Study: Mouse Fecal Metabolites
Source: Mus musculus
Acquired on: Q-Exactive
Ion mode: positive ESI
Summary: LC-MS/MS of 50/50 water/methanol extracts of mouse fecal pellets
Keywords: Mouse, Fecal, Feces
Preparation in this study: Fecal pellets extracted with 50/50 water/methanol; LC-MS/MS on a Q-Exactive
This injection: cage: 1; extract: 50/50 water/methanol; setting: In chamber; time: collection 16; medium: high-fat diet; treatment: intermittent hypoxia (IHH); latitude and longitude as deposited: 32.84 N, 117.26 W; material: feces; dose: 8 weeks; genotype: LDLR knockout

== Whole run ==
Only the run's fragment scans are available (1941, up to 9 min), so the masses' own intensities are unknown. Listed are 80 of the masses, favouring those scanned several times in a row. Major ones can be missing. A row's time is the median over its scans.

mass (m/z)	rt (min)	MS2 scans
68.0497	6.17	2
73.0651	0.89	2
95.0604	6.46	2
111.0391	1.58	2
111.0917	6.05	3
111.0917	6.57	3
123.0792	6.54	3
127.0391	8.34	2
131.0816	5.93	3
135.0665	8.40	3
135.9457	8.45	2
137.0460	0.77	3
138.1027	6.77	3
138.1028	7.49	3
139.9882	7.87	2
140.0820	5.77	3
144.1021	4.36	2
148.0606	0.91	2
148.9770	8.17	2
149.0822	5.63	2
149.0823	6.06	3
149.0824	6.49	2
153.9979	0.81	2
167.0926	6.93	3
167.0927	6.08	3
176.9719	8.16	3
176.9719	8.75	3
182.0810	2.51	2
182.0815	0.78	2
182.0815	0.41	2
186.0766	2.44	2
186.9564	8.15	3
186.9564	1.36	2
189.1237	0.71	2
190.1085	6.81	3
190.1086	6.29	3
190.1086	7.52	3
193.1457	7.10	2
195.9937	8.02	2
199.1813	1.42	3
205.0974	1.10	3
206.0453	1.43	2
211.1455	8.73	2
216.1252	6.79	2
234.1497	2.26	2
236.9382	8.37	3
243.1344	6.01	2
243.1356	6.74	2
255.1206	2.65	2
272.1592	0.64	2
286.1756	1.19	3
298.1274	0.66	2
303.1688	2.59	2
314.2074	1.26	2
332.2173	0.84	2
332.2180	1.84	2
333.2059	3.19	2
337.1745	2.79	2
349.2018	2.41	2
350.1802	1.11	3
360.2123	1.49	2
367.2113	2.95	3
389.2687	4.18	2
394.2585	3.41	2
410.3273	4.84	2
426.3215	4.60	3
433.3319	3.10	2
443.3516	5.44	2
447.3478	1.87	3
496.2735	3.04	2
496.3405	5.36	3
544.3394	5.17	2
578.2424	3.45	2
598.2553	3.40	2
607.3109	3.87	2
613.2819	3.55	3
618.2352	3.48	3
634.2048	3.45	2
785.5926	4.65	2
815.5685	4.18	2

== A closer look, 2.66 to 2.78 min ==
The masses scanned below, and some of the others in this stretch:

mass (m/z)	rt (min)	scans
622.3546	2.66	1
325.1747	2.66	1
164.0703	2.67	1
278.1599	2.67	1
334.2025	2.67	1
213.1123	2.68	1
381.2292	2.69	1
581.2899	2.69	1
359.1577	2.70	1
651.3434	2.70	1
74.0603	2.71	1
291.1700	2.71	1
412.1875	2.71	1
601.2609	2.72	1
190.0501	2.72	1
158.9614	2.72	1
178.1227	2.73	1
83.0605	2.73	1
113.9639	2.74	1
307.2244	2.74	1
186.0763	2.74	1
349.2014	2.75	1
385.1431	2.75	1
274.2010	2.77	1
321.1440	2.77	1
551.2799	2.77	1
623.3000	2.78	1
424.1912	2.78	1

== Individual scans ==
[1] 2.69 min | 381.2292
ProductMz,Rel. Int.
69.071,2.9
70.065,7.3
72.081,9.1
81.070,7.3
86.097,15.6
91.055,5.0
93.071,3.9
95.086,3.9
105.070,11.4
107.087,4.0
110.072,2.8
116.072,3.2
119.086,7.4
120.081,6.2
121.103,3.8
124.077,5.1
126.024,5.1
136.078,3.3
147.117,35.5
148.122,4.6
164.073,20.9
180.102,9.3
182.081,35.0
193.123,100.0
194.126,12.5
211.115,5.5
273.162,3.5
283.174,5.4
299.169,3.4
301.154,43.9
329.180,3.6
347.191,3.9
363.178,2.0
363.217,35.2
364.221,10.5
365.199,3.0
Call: Low-mass fragments fit 147.117 C11H15+, 119.086 C9H11+, 105.070 C8H9+, 86.097 C5H12N+, 72.081 C4H10N+. Possible markers: 86.097 (leucine or isoleucine immonium).

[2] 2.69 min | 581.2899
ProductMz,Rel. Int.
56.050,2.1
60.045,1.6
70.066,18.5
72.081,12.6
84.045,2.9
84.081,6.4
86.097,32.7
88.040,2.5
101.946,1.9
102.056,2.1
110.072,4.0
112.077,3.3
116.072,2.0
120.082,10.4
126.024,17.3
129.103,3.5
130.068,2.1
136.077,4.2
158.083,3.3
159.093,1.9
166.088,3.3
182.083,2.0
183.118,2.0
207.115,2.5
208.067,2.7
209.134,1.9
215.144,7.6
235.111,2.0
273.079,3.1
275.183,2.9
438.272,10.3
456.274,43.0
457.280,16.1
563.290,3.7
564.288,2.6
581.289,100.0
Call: Low-mass fragments fit 112.077 C6H10NO+, 86.097 C5H12N+, 84.081 C5H10N+, 72.081 C4H10N+, 70.066 C4H8N+. Possible markers: 86.097 (leucine or isoleucine immonium), 70.066 (proline immonium).

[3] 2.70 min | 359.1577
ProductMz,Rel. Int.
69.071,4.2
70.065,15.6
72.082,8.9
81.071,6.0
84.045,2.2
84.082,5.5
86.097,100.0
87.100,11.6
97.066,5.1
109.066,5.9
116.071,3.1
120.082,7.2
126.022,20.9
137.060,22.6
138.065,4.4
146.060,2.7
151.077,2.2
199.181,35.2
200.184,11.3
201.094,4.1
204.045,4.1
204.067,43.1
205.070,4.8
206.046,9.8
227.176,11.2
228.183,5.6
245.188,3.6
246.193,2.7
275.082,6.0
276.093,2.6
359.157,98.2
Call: Likely formula C17H24N2O5 ([M+Na]+, ion C17H24N2NaO5+). A better scan would help confirm this.

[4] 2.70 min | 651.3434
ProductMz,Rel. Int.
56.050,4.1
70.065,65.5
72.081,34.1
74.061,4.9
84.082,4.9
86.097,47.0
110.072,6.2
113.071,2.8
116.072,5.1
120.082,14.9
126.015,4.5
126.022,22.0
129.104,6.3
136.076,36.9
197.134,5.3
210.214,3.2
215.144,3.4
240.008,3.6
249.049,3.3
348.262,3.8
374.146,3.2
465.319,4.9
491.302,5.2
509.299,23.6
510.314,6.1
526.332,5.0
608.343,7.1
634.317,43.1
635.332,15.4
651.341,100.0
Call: Neutral losses: NH3 to 634.317. Low-mass fragments fit 86.097 C5H12N+, 84.082 C5H10N+, 74.061 C3H8NO+, 72.081 C4H10N+, 70.065 C4H8N+. Possible markers: 86.097 (leucine or isoleucine immonium), 70.065 (proline immonium).

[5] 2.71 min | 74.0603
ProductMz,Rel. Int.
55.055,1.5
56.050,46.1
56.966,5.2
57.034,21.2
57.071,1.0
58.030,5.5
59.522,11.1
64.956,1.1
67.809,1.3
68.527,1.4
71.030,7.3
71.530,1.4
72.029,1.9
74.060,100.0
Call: Neutral losses: NH3 to 57.034, H2O to 56.050. Likely formula C3H7NO ([M+H]+, ion C3H8NO+).
Possible structures for C3H7NO [M+H]+ (probability): Aminoacetone, CC(=O)CN 0.27; Propanamide, CCC(N)=O 0.04; 3-Aminopropanal, NCCC=O 0.03; other 0.66

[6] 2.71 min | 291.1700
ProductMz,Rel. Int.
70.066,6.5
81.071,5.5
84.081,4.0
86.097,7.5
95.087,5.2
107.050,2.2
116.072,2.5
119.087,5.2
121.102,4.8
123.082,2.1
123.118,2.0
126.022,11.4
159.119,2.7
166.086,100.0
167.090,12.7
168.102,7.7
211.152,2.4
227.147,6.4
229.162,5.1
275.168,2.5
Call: Ion formula probably C19H24NaO+. This ion alone may not settle the call. Much of the strong signal is not assigned to this ion.

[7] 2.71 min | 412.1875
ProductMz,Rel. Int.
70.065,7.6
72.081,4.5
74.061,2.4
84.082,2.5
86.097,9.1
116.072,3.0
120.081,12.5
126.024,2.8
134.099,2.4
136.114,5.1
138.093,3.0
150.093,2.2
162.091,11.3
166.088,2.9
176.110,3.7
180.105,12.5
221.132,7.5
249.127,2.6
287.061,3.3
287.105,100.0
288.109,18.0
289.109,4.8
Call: Low-mass fragments fit 120.081 C8H10N+, 86.097 C5H12N+, 70.065 C4H8N+.

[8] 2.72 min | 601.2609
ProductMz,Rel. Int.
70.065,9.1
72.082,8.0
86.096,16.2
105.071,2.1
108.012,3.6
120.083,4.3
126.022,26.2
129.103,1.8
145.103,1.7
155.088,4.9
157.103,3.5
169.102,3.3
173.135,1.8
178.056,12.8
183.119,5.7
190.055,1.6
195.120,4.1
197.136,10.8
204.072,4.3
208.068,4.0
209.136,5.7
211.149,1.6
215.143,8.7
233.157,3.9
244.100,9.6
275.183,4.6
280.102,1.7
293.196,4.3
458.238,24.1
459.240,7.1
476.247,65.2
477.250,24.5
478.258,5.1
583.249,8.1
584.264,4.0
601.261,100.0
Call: Neutral losses: H2O to 583.249. Low-mass fragments fit 86.096 C5H12N+, 72.082 C4H10N+, 70.065 C4H8N+. Possible markers: 86.096 (leucine or isoleucine immonium).

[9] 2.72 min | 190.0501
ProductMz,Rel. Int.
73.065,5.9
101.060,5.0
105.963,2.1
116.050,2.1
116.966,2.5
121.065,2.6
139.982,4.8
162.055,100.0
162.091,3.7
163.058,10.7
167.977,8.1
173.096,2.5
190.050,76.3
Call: Neutral losses: CO to 162.055. Likely Kynurenic acid, O=C(O)c1cc(=O)c2ccccc2[nH]1 (C10H7NO3, [M+H]+). A better scan would help confirm this.
Possible structures for C10H7NO3 [M+H]+ (probability): Kynurenic acid, O=C(O)c1cc(=O)c2ccccc2[nH]1 0.72; other 0.28

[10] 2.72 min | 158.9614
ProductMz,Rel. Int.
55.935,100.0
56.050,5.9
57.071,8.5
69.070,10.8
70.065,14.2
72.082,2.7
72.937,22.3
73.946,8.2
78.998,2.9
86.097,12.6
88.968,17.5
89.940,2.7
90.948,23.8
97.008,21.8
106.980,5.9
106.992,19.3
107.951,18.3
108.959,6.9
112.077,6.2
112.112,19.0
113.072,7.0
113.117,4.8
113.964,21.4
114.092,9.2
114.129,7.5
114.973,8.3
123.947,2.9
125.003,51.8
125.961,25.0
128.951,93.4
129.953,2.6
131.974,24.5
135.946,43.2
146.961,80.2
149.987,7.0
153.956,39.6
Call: Likely salt cluster ion.

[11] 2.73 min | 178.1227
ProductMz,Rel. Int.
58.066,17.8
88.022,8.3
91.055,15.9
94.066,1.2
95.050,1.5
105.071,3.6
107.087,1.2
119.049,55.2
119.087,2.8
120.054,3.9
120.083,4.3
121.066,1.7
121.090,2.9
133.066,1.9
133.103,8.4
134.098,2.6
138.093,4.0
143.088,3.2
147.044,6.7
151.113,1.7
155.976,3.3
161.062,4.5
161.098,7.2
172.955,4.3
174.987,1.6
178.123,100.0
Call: Neutral losses: C3H9N to 119.049. Likely formula C11H15NO ([M+H]+, ion C11H16NO+). A better scan would help confirm this.

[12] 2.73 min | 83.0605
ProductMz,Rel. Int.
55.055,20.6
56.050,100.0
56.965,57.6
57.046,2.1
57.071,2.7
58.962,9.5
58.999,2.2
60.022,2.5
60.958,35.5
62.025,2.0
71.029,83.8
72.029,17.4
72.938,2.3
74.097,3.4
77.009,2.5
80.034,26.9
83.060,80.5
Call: Neutral losses: HCN to 56.050. Composition C4H7N2+; not identified further. A better scan would help confirm this. Much of the strong signal is not assigned to this ion.

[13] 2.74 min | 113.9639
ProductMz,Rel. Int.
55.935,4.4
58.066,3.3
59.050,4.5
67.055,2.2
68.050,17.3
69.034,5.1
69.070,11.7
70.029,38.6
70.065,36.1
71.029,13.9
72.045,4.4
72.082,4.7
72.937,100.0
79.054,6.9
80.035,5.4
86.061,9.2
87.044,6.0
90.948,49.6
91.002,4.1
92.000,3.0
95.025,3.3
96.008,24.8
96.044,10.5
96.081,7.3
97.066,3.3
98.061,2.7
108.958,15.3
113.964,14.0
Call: Probably not a sample metabolite as such: iron adduct ion, FeC2H4NO+.

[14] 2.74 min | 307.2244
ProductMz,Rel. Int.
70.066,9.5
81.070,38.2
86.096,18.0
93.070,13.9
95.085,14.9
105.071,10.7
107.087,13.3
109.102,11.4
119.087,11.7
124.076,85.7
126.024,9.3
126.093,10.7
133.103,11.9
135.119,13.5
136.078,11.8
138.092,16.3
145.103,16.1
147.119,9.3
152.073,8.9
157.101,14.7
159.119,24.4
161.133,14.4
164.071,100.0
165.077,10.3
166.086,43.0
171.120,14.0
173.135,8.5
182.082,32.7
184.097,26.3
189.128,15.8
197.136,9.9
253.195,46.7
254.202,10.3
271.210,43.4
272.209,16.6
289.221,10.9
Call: Low-mass fragments fit 95.085 C7H11+, 93.070 C7H9+, 86.096 C5H12N+, 81.070 C6H9+, 70.066 C4H8N+. Possible markers: 86.096 (leucine or isoleucine immonium).

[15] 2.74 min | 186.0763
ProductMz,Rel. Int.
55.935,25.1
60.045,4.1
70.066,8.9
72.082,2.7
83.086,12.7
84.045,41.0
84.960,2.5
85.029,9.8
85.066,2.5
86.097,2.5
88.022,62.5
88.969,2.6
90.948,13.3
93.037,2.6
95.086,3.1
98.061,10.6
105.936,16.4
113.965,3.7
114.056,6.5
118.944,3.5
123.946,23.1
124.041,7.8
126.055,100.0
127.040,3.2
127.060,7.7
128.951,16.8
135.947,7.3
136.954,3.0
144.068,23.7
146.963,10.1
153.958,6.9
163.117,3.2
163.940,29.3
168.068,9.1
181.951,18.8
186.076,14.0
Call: Neutral losses: C2H4O2 to 126.055. Composition C8H12NO4+; not identified further. Much of the strong signal is not assigned to this ion.

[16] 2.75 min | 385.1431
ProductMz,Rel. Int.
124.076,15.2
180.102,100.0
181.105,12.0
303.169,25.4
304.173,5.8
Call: Ranked ion formulas (unconfirmed): C17H25N2O6S+ 0.30.

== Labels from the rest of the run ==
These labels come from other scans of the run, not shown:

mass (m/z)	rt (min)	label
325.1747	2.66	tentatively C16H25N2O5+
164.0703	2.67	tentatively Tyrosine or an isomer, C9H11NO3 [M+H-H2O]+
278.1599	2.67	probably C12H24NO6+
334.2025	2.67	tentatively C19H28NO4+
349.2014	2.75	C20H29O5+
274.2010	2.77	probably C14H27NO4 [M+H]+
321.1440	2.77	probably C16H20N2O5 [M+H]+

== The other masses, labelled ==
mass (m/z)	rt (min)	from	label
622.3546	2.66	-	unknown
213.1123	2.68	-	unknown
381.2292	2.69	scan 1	unknown
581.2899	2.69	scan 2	unknown
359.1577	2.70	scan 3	probably C17H24N2O5 [M+Na]+
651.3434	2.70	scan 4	unknown
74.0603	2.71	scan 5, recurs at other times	probably C3H7NO [M+H]+ (perhaps background, or a peak's tail)
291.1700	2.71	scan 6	tentatively C19H24NaO+ (the spectrum may be mixed)
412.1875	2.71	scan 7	unknown
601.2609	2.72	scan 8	unknown
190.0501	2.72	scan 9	likely Kynurenic acid, C10H7NO3 [M+H]+
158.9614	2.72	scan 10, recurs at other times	probably a salt cluster ion (perhaps background, or a peak's tail)
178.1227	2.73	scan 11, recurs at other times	probably C11H15NO [M+H]+ (perhaps background, or a peak's tail)
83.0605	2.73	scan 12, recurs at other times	probably C4H7N2+ (the spectrum may be mixed) (perhaps background, or a peak's tail)
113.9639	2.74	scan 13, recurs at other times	probably an iron adduct ion (perhaps background, or a peak's tail)
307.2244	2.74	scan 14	unknown
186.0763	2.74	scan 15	probably C8H12NO4+ (the spectrum may be mixed)
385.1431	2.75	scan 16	unknown
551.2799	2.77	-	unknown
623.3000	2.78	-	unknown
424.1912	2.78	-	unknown